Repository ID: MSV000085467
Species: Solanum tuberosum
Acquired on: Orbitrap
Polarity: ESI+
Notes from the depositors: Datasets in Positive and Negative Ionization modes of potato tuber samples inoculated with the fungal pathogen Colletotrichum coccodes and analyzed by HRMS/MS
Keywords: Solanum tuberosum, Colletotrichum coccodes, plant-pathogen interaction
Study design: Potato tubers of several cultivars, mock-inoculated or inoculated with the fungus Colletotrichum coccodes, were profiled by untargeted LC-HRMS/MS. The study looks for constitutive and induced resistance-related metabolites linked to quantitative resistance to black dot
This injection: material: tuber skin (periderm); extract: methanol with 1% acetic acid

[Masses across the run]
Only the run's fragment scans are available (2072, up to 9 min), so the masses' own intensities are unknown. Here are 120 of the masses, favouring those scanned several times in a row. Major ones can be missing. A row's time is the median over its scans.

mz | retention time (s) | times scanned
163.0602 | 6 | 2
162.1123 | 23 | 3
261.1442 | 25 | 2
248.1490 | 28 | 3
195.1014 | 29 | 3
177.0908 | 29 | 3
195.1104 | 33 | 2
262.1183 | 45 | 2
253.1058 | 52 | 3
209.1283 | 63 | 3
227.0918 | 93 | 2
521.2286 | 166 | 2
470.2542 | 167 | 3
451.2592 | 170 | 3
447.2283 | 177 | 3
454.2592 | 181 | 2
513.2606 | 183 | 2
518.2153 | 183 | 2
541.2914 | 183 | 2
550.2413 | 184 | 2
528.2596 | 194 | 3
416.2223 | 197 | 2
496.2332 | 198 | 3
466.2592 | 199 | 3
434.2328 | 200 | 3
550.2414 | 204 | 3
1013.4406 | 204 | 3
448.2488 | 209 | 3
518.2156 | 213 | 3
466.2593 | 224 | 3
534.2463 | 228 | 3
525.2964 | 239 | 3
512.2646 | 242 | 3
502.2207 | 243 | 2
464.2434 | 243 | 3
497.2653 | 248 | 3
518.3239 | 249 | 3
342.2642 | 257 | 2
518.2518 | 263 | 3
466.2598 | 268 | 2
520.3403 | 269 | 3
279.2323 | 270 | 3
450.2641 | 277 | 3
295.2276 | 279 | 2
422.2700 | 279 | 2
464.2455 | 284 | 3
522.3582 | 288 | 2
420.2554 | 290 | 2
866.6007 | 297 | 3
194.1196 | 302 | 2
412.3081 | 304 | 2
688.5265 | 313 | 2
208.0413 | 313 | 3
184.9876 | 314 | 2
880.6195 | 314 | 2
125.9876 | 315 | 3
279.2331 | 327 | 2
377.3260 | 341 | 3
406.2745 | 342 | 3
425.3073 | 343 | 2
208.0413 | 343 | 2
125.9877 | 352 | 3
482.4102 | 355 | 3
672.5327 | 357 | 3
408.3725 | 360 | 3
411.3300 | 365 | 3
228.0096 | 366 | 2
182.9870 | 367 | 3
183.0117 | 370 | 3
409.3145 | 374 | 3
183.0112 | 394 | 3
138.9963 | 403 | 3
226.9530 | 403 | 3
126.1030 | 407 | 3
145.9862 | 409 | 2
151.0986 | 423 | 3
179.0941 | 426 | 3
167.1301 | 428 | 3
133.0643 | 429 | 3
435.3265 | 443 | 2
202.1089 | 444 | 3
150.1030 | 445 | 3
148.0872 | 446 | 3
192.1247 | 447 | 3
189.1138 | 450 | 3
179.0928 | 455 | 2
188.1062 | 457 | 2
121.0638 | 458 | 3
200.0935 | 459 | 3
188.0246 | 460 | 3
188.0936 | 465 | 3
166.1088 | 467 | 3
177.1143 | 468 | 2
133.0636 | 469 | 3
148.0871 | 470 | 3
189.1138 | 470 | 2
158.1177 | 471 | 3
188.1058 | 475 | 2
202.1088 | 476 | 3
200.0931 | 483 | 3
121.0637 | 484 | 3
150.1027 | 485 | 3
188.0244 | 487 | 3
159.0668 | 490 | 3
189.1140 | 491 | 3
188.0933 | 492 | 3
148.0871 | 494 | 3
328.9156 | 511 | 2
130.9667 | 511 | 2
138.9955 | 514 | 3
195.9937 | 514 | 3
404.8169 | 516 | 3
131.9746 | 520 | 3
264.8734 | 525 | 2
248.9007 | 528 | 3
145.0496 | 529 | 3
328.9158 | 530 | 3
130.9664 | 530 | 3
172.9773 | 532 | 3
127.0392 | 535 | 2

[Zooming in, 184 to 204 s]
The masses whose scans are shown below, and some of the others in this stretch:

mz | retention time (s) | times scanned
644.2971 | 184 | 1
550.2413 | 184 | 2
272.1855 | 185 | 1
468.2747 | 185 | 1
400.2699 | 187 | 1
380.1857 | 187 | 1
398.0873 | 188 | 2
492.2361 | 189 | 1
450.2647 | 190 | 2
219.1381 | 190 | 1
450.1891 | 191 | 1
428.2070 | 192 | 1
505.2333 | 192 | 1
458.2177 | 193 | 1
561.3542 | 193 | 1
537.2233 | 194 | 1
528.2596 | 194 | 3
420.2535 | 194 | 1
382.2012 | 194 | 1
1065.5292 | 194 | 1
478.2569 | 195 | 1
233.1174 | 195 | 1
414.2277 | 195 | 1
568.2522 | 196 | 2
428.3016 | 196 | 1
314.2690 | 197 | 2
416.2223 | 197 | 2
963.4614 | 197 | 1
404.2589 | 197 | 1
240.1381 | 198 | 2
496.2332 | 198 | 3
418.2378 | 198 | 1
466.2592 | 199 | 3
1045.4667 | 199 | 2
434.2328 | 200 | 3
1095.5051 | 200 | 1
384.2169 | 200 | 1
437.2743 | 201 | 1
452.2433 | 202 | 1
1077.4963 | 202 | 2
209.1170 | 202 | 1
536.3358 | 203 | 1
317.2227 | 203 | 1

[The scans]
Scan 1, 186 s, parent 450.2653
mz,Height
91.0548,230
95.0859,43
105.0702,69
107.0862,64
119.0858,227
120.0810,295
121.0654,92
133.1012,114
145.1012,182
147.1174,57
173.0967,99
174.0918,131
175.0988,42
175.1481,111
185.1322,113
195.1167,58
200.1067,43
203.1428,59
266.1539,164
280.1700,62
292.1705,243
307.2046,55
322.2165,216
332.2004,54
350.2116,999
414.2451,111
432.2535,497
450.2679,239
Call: Likely formula C28H35NO4 ([M+H]+, ion C28H36NO4+).
Chance of each structure for C28H35NO4 [M+H]+: 7-deoxy-cytochalasin z7, CC1=CC2C=CCC(C)C(O)C(C)C=CC(=O)OC23C(=O)NC(Cc2ccccc2)C3C1C (0.11); something else (0.89)
Peak formulas, by exact mass: 91.0548 = C7H7+; 95.0859 = C7H11+; 105.0702 = C8H9+; 107.0862 = C8H11+; 119.0858 = C9H11+; 120.0810 = C8H10N+; 121.0654 = C8H9O+; 133.1012 = C10H13+; 145.1012 = C11H13+; 147.1174 = C11H15+; 173.0967 = C12H13O+; 174.0918 = C11H12NO+; 175.1481 = C13H19+; 185.1322 = C14H17+; 195.1167 = C15H15+; 200.1067 = C13H14NO+; 203.1428 = C14H19O+; 266.1539 = C18H20NO+ (C10H16O3 lost); 280.1700 = C19H22NO+ (C9H14O3 lost); 292.1705 = C20H22NO+ (C8H14O3 lost); 307.2046 = C22H27O+ (C6H9NO3 lost); 322.2165 = C22H28NO+ (C6H8O3 lost); 332.2004 = C23H26NO+ (C5H10O3 lost); 350.2116 = C23H28NO2+ (C5H8O2 lost); 414.2451 = C28H32NO2+ (2 H2O lost); 432.2535 = C28H34NO3+ (H2O lost); 450.2679 = precursor

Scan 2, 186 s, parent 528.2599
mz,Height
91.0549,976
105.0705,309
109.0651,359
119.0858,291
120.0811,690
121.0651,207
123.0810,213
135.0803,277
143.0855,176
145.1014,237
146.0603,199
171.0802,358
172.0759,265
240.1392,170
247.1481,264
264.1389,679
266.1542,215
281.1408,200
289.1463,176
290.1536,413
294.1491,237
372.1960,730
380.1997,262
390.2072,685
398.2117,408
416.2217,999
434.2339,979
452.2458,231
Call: Likely formula C29H37NO8 ([M+H]+, ion C29H38NO8+). Class: Isoindoles and derivatives.
Chance of each structure for C29H37NO8 [M+H]+: COC(=O)OC12C(=O)NC(Cc3ccccc3)C1C(C)C1(C)OC1C2C=CCC(C)C(=O)C(C)(O)CC=O (0.15); Cytochalasin Z19, C=C1C(C)C2C(Cc3ccccc3)NC(=O)C2(OC(=O)OC)C(C=CCC(C)C(=O)C(C)(O)CC=O)C1O (0.06); something else (0.79)
Peak formulas, by exact mass: 91.0549 = C7H7+; 105.0705 = C8H9+; 109.0651 = C7H9O+; 119.0858 = C9H11+; 120.0811 = C8H10N+; 121.0651 = C8H9O+; 123.0810 = C8H11O+; 135.0803 = C9H11O+; 143.0855 = C11H11+; 145.1014 = C11H13+; 146.0603 = C9H8NO+; 171.0802 = C12H11O+; 172.0759 = C11H10NO+; 240.1392 = C16H18NO+; 247.1481 = C19H19+; 264.1389 = C18H18NO+; 266.1542 = C18H20NO+; 281.1408 = C15H21O5+; 290.1536 = C20H20NO+; 294.1491 = C19H20NO2+; 372.1960 = C22H28O5+•; 390.2072 = C25H28NO3+ (C4H10O5 lost); 398.2117 = C27H28NO2+; 416.2217 = C27H30NO3+; 434.2339 = C27H32NO4+ (C2H6O4 lost); 452.2458 = C27H34NO5+ (C2H4O3 lost)

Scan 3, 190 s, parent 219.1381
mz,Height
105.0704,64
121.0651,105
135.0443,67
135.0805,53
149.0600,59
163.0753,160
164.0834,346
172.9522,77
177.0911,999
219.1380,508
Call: Ion formula C14H19O2+; adduct and structure open.
Chance of each structure for C14H18O2 [M+H]+: 2,2,7,7-tetramethyl-3,6-dihydrofuro[3,2-g][1]benzofuran, CC1(C)Cc2ccc3c(c2O1)OC(C)(C)C3 (0.23); 2,2-dimethyl-7-(2-methylprop-2-enoxy)-3H-1-benzofuran, C=C(C)COc1cccc2c1OC(C)(C)C2 (0.17); something else (0.60)
Peak formulas, by exact mass: 105.0704 = C8H9+ (C6H10O2 lost); 121.0651 = C8H9O+ (C6H10O lost); 135.0443 = C8H7O2+ (C6H12 lost); 135.0805 = C9H11O+ (C5H8O lost); 149.0600 = C9H9O2+ (C5H10 lost); 163.0753 = C10H11O2+ (C4H8 lost); 164.0834 = C10H12O2+•; 177.0911 = C11H13O2+ (C3H6 lost); 219.1380 = precursor

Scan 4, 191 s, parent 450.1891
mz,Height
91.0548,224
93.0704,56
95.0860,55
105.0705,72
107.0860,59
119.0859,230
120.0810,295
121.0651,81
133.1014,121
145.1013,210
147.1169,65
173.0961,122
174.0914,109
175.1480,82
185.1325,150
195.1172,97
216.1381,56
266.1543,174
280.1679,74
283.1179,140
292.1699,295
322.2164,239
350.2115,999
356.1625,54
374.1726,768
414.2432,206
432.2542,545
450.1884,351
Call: Best ion formula, uncertain: C24H29NNaO6+. This ion alone may not settle the call.
Peak formulas, by exact mass: 91.0548 = C7H7+; 93.0704 = C7H9+; 95.0860 = C7H11+; 105.0705 = C8H9+; 107.0860 = C8H11+; 119.0859 = C9H11+; 120.0810 = C8H10N+; 121.0651 = C8H9O+; 133.1014 = C10H13+; 145.1013 = C11H13+; 147.1169 = C11H15+; 173.0961 = C12H13O+; 174.0914 = C11H12NO+; 175.1480 = C13H19+; 185.1325 = C14H17+; 195.1172 = C15H15+; 280.1679 = C17H23NNaO+ (C7H6O5 lost); 356.1625 = C22H23NNaO2+ (C2H6O4 lost); 374.1726 = C22H25NNaO3+ (C2H4O3 lost); 450.1884 = precursor

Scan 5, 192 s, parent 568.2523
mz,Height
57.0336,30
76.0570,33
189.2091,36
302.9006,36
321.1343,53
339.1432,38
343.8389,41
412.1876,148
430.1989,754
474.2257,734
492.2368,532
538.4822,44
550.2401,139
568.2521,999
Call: Best ion formula, uncertain: C29H39NNaO9+.
Peak formulas, by exact mass: 57.0336 = C3H5O+; 430.1989 = C25H29NNaO4+ (C4H10O5 lost); 550.2401 = C29H37NNaO8+ (H2O lost); 568.2521 = precursor

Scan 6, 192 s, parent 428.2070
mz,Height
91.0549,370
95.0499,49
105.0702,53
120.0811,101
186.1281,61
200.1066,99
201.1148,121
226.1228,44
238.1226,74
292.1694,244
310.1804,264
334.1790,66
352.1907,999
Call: Likely formula C24H29NO6 ([M+H]+, ion C24H30NO6+).
Peak formulas, by exact mass: 91.0549 = C7H7+; 95.0499 = C6H7O+; 105.0702 = C8H9+; 120.0811 = C8H10N+; 186.1281 = C13H16N+; 200.1066 = C13H14NO+; 201.1148 = C13H15NO+•; 226.1228 = C15H16NO+; 238.1226 = C16H16NO+ (C8H14O5 lost); 292.1694 = C20H22NO+ (C4H8O5 lost); 310.1804 = C20H24NO2+ (C4H6O4 lost); 352.1907 = C22H26NO3+ (C2H4O3 lost)

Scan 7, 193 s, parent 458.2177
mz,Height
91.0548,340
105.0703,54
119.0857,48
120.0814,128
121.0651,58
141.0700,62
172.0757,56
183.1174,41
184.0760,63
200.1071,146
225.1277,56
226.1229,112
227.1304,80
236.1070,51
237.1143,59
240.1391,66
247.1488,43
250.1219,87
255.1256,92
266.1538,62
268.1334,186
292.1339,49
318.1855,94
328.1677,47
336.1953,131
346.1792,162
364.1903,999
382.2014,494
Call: Likely formula C25H31NO7 ([M+H]+, ion C25H32NO7+).
Peak formulas, by exact mass: 91.0548 = C7H7+; 105.0703 = C8H9+; 119.0857 = C9H11+; 120.0814 = C8H10N+; 121.0651 = C8H9O+; 141.0700 = C11H9+; 172.0757 = C11H10NO+; 183.1174 = C14H15+; 184.0760 = C12H10NO+; 200.1071 = C13H14NO+; 225.1277 = C16H17O+; 226.1229 = C15H16NO+; 236.1070 = C16H14NO+; 237.1143 = C13H17O4+; 240.1391 = C16H18NO+; 247.1488 = C19H19+; 250.1219 = C17H16NO+; 266.1538 = C18H20NO+ (C7H12O6 lost); 268.1334 = C17H18NO2+ (C8H14O5 lost); 292.1339 = C19H18NO2+ (C6H14O5 lost); 318.1855 = C22H24NO+ (C3H8O6 lost); 336.1953 = C22H26NO2+ (C3H6O5 lost); 346.1792 = C23H24NO2+; 364.1903 = C23H26NO3+ (C2H6O4 lost); 382.2014 = C23H28NO4+ (C2H4O3 lost)

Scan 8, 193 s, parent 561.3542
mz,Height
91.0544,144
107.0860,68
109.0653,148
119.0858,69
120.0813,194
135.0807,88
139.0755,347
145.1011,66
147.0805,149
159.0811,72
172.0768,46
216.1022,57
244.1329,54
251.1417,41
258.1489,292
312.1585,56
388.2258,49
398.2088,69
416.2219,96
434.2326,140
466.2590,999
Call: Likely formula C31H45NO7 ([M+NH4]+, ion C31H49N2O7+).
Peak formulas, by exact mass: 91.0544 = C7H7+; 107.0860 = C8H11+; 109.0653 = C7H9O+; 119.0858 = C9H11+; 120.0813 = C8H10N+; 135.0807 = C9H11O+; 139.0755 = C8H11O2+; 145.1011 = C11H13+; 147.0805 = C10H11O+; 159.0811 = C11H11O+; 172.0768 = C11H10NO+; 216.1022 = C13H14NO2+; 244.1329 = C15H18NO2+; 258.1489 = C16H20NO2+; 312.1585 = C19H22NO3+; 434.2326 = C24H34O7+•; 466.2590 = C28H36NO5+

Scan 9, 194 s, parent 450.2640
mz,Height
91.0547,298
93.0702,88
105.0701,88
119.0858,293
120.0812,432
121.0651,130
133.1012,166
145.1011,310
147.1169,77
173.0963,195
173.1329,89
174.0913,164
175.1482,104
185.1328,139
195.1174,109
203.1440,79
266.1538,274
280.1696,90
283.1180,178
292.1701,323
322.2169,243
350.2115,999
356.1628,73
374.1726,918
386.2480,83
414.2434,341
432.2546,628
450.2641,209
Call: Likely formula C28H35NO4 ([M+H]+, ion C28H36NO4+).
Chance of each structure for C28H35NO4 [M+H]+: 7-deoxy-cytochalasin z7, CC1=CC2C=CCC(C)C(O)C(C)C=CC(=O)OC23C(=O)NC(Cc2ccccc2)C3C1C (0.11); something else (0.89)
Peak formulas, by exact mass: 91.0547 = C7H7+; 93.0702 = C7H9+; 105.0701 = C8H9+; 119.0858 = C9H11+; 120.0812 = C8H10N+; 121.0651 = C8H9O+; 133.1012 = C10H13+; 145.1011 = C11H13+; 147.1169 = C11H15+; 173.0963 = C12H13O+; 173.1329 = C13H17+; 174.0913 = C11H12NO+; 175.1482 = C13H19+; 185.1328 = C14H17+; 195.1174 = C15H15+; 203.1440 = C14H19O+; 266.1538 = C18H20NO+ (C10H16O3 lost); 280.1696 = C19H22NO+ (C9H14O3 lost); 292.1701 = C20H22NO+ (C8H14O3 lost); 322.2169 = C22H28NO+ (C6H8O3 lost); 350.2115 = C23H28NO2+ (C5H8O2 lost); 386.2480 = C27H32NO+ (CH2O2 + H2O lost); 414.2434 = C28H32NO2+ (2 H2O lost); 432.2546 = C28H34NO3+ (H2O lost); 450.2641 = precursor

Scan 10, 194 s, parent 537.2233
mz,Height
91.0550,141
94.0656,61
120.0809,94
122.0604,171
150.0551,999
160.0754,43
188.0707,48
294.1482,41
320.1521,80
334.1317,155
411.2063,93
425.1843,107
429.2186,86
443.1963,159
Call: Small ions: 120.0809 C8H10N+, 94.0656 C6H8N+, 91.0550 C7H7+.

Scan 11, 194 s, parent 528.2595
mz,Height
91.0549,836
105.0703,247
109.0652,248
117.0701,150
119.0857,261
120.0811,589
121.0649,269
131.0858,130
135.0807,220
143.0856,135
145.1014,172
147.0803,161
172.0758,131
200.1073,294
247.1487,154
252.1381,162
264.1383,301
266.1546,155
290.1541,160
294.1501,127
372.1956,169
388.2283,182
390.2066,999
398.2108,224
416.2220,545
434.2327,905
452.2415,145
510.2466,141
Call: Likely formula C29H37NO8 ([M+H]+, ion C29H38NO8+).
Chance of each structure for C29H37NO8 [M+H]+: COC(=O)OC12C(=O)NC(Cc3ccccc3)C1C(C)C1(C)OC1C2C=CCC(C)C(=O)C(C)(O)CC=O (0.15); Cytochalasin Z19, C=C1C(C)C2C(Cc3ccccc3)NC(=O)C2(OC(=O)OC)C(C=CCC(C)C(=O)C(C)(O)CC=O)C1O (0.06); something else (0.79)
Peak formulas, by exact mass: 91.0549 = C7H7+; 105.0703 = C8H9+; 109.0652 = C7H9O+; 117.0701 = C9H9+; 119.0857 = C9H11+; 120.0811 = C8H10N+; 121.0649 = C8H9O+; 131.0858 = C10H11+; 135.0807 = C9H11O+; 143.0856 = C11H11+; 145.1014 = C11H13+; 147.0803 = C10H11O+; 172.0758 = C11H10NO+; 200.1073 = C13H14NO+; 247.1487 = C19H19+; 252.1381 = C17H18NO+; 264.1383 = C18H18NO+; 266.1546 = C18H20NO+; 290.1541 = C20H20NO+; 294.1501 = C19H20NO2+; 372.1956 = C22H28O5+•; 388.2283 = C26H30NO2+ (C3H8O6 lost); 390.2066 = C25H28NO3+ (C4H10O5 lost); 398.2108 = C27H28NO2+; 416.2220 = C27H30NO3+; 434.2327 = C27H32NO4+ (C2H6O4 lost); 510.2466 = C29H36NO7+ (H2O lost)

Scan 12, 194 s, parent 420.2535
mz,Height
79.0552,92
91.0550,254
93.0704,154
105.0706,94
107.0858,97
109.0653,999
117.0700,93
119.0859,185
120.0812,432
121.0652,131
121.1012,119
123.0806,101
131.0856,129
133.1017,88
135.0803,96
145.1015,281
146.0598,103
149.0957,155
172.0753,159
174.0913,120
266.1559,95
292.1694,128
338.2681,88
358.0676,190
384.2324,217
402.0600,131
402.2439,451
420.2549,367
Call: Ion formula C27H34NO3+; adduct and structure open.
Peak formulas, by exact mass: 79.0552 = C6H7+; 91.0550 = C7H7+; 93.0704 = C7H9+; 105.0706 = C8H9+; 107.0858 = C8H11+; 109.0653 = C7H9O+; 117.0700 = C9H9+; 119.0859 = C9H11+; 120.0812 = C8H10N+; 121.0652 = C8H9O+; 121.1012 = C9H13+; 123.0806 = C8H11O+; 131.0856 = C10H11+; 133.1017 = C10H13+; 135.0803 = C9H11O+; 145.1015 = C11H13+; 146.0598 = C9H8NO+; 149.0957 = C10H13O+; 172.0753 = C11H10NO+; 174.0913 = C11H12NO+; 266.1559 = C18H20NO+ (C9H14O2 lost); 292.1694 = C20H22NO+ (C7H12O2 lost); 384.2324 = C27H30NO+ (2 H2O lost); 402.2439 = C27H32NO2+ (H2O lost); 420.2549 = precursor

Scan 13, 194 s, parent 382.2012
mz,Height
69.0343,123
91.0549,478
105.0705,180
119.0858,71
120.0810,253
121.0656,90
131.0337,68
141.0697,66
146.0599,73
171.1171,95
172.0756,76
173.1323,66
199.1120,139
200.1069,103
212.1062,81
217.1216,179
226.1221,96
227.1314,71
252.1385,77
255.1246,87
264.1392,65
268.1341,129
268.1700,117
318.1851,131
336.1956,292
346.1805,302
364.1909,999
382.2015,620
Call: Ion formula C23H28NO4+; adduct and structure open.
Peak formulas, by exact mass: 69.0343 = C4H5O+; 91.0549 = C7H7+; 105.0705 = C8H9+; 119.0858 = C9H11+; 120.0810 = C8H10N+; 121.0656 = C8H9O+; 131.0337 = C5H7O4+; 141.0697 = C11H9+; 146.0599 = C9H8NO+; 171.1171 = C13H15+; 172.0756 = C11H10NO+; 173.1323 = C13H17+; 199.1120 = C14H15O+ (C9H13NO3 lost); 200.1069 = C13H14NO+ (C10H14O3 lost); 212.1062 = C14H14NO+ (C9H14O3 lost); 217.1216 = C14H17O2+ (C9H11NO2 lost); 226.1221 = C15H16NO+ (C8H12O3 lost); 252.1385 = C17H18NO+ (C6H10O3 lost); 264.1392 = C18H18NO+ (C5H10O3 lost); 268.1341 = C17H18NO2+ (C6H10O2 lost); 268.1700 = C18H22NO+ (C5H6O3 lost); 318.1851 = C22H24NO+ (CH2O2 + H2O lost); 336.1956 = C22H26NO2+ (CH2O2 lost); 346.1805 = C23H24NO2+ (2 H2O lost); 364.1909 = C23H26NO3+ (H2O lost); 382.2015 = precursor

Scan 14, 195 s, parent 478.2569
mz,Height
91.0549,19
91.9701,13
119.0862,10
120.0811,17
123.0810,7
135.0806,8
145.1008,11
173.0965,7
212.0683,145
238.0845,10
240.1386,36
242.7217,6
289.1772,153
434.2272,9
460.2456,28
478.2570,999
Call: Mass differences fit H2O to 460.2456. Small ions: 120.0811 C8H10N+, 119.0862 C9H11+, 91.0549 C7H7+. Candidate ion formulas, none certain: C24H36N3O7+ 0.19; C27H37NNaO5+ 0.10.

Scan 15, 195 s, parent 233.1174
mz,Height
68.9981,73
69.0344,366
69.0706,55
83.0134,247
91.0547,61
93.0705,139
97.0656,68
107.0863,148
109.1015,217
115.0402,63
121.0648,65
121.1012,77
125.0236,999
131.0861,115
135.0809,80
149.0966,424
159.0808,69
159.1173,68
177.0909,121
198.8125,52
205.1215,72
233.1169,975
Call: Ion formula C14H17O3+; adduct and structure open.
Peak formulas, by exact mass: 68.9981 = C3HO2+ (C11H16O lost); 69.0344 = C4H5O+ (C10H12O2 lost); 69.0706 = C5H9+ (C9H8O3 lost); 83.0134 = C4H3O2+ (C10H14O lost); 91.0547 = C7H7+ (C7H10O3 lost); 93.0705 = C7H9+ (C7H8O3 lost); 97.0656 = C6H9O+ (C8H8O2 lost); 107.0863 = C8H11+ (C6H6O3 lost); 109.1015 = C8H13+ (C6H4O3 lost); 115.0402 = C5H7O3+ (C9H10 lost); 121.0648 = C8H9O+ (C6H8O2 lost); 121.1012 = C9H13+ (C5H4O3 lost); 125.0236 = C6H5O3+ (C8H12 lost); 131.0861 = C10H11+ (C4H6O3 lost); 135.0809 = C9H11O+ (C5H6O2 lost); 149.0966 = C10H13O+ (C4H4O2 lost); 159.0808 = C11H11O+ (C3H6O2 lost); 159.1173 = C12H15+ (C2H2O3 lost); 177.0909 = C11H13O2+ (C3H4O lost); 205.1215 = C13H17O2+ (CO lost); 233.1169 = precursor

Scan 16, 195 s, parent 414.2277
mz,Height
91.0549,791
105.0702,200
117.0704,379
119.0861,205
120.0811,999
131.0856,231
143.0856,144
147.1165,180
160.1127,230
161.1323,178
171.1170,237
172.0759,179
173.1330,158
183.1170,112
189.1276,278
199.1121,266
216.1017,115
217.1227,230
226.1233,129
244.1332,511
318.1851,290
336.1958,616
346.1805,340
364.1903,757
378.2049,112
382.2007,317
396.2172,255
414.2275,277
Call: Likely formula C24H31NO5 ([M+H]+, ion C24H32NO5+).
Peak formulas, by exact mass: 91.0549 = C7H7+; 105.0702 = C8H9+; 117.0704 = C9H9+; 119.0861 = C9H11+; 120.0811 = C8H10N+; 131.0856 = C10H11+; 143.0856 = C11H11+; 147.1165 = C11H15+; 160.1127 = C11H14N+; 161.1323 = C12H17+; 171.1170 = C13H15+; 172.0759 = C11H10NO+; 173.1330 = C13H17+; 183.1170 = C14H15+; 189.1276 = C13H17O+; 199.1121 = C14H15O+; 216.1017 = C13H14NO2+ (C11H18O3 lost); 217.1227 = C14H17O2+ (C10H15NO3 lost); 226.1233 = C15H16NO+ (C9H16O4 lost); 244.1332 = C15H18NO2+ (C9H14O3 lost); 318.1851 = C22H24NO+; 336.1958 = C22H26NO2+ (C2H6O3 lost); 346.1805 = C23H24NO2+; 364.1903 = C23H26NO3+; 378.2049 = C24H28NO3+ (2 H2O lost); 382.2007 = C23H28NO4+ (CH4O lost); 396.2172 = C24H30NO4+ (H2O lost); 414.2275 = precursor

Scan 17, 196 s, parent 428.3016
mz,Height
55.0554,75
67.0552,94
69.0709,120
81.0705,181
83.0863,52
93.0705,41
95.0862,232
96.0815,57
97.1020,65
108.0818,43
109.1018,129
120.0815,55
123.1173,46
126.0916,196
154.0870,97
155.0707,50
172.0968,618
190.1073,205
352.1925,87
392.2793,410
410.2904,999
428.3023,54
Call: Ion formula C23H42NO6+; adduct and structure open.
Peak formulas, by exact mass: 55.0554 = C4H7+; 67.0552 = C5H7+; 69.0709 = C5H9+; 81.0705 = C6H9+; 83.0863 = C6H11+; 93.0705 = C7H9+; 95.0862 = C7H11+; 96.0815 = C6H10N+; 97.1020 = C7H13+; 108.0818 = C7H10N+; 109.1018 = C8H13+; 120.0815 = C8H10N+; 123.1173 = C9H15+; 126.0916 = C7H12NO+; 154.0870 = C8H12NO2+; 155.0707 = C8H11O3+; 172.0968 = C8H14NO3+; 190.1073 = C8H16NO4+; 392.2793 = C23H38NO4+ (2 H2O lost); 410.2904 = C23H40NO5+ (H2O lost); 428.3023 = precursor

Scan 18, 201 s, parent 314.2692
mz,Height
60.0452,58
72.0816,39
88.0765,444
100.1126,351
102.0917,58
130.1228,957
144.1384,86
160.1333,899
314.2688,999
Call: Tentatively CCCN(CC)CC1COC2(CCC(C(C)(C)CO)CC2)O1 or a related isomer (C18H35NO3, [M+H]+).
Peak formulas, by exact mass: 60.0452 = C2H6NO+; 72.0816 = C4H10N+; 88.0765 = C4H10NO+; 100.1126 = C6H14N+; 102.0917 = C5H12NO+; 130.1228 = C7H16NO+ (C11H20O2 lost); 144.1384 = C8H18NO+ (C10H18O2 lost); 160.1333 = C8H18NO2+ (C10H18O lost); 314.2688 = precursor

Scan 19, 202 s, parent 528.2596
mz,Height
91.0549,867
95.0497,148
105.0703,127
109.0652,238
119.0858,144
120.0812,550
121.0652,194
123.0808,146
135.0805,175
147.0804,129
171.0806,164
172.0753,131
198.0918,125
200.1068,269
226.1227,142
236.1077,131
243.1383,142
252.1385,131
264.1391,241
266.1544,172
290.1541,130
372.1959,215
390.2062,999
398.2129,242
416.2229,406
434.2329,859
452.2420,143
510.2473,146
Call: Likely formula C29H37NO8 ([M+H]+, ion C29H38NO8+).
Chance of each structure for C29H37NO8 [M+H]+: COC(=O)OC12C(=O)NC(Cc3ccccc3)C1C(C)C1(C)OC1C2C=CCC(C)C(=O)C(C)(O)CC=O (0.15); Cytochalasin Z19, C=C1C(C)C2C(Cc3ccccc3)NC(=O)C2(OC(=O)OC)C(C=CCC(C)C(=O)C(C)(O)CC=O)C1O (0.06); something else (0.79)
Peak formulas, by exact mass: 91.0549 = C7H7+; 95.0497 = C6H7O+; 105.0703 = C8H9+; 109.0652 = C7H9O+; 119.0858 = C9H11+; 120.0812 = C8H10N+; 121.0652 = C8H9O+; 123.0808 = C8H11O+; 135.0805 = C9H11O+; 147.0804 = C10H11O+; 171.0806 = C12H11O+; 172.0753 = C11H10NO+; 198.0918 = C13H12NO+; 200.1068 = C13H14NO+; 226.1227 = C15H16NO+; 236.1077 = C16H14NO+; 243.1383 = C16H19O2+; 252.1385 = C17H18NO+; 264.1391 = C18H18NO+; 266.1544 = C18H20NO+; 290.1541 = C20H20NO+; 372.1959 = C22H28O5+•; 390.2062 = C25H28NO3+ (C4H10O5 lost); 398.2129 = C27H28NO2+; 416.2229 = C27H30NO3+; 434.2329 = C27H32NO4+ (C2H6O4 lost); 510.2473 = C29H36NO7+ (H2O lost)

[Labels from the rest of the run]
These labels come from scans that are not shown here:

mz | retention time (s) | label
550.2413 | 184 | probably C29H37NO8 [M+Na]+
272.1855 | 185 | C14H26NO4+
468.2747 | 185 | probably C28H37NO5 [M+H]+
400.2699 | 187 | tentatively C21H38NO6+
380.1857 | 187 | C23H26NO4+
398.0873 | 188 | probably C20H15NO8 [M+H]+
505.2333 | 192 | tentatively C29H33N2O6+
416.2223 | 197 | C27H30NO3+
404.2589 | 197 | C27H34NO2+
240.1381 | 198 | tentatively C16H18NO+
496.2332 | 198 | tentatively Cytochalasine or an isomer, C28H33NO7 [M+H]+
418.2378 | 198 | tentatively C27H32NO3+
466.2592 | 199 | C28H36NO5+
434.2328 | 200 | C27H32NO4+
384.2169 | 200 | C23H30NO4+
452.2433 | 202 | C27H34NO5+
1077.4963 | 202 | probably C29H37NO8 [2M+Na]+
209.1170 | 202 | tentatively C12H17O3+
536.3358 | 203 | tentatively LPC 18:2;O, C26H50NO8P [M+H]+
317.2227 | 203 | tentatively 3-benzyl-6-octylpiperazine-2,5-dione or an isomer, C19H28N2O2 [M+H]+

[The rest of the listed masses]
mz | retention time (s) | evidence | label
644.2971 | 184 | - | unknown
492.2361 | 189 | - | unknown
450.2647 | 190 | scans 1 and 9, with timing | probably [M+H-H2O]+ of the molecule that gives 468.2747 (C28H37NO5)
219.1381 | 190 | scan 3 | C14H19O2+
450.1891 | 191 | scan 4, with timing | probably [M+Na]+ of the molecule that gives 428.2070 (C24H29NO6)
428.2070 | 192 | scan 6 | probably C24H29NO6 [M+H]+
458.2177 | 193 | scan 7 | probably C25H31NO7 [M+H]+
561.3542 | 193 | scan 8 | probably C31H45NO7 [M+NH4]+
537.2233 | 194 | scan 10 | unknown
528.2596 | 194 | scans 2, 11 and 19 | probably C29H37NO8 [M+H]+
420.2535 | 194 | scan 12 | C27H34NO3+
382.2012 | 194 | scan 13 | C23H28NO4+
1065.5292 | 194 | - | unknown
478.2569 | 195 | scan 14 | unknown
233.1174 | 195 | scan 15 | C14H17O3+
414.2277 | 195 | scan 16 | probably C24H31NO5 [M+H]+
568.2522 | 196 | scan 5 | tentatively C29H39NNaO9+
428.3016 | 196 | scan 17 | C23H42NO6+
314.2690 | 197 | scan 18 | tentatively CCCN(CC)CC1COC2(CCC(C(C)(C)CO)CC2)O1 or an isomer, C18H35NO3 [M+H]+
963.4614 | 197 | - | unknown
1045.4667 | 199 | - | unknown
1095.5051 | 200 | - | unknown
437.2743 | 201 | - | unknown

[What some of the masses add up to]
- At 185 s, 2 masses probably come from one molecule, C28H37NO5: 468.2747 [M+H]+ and 450.2647 [M+H-H2O]+.
- At 192 s, 2 masses probably come from one molecule, C24H29NO6: 428.2070 [M+H]+ and 450.1891 [M+Na]+.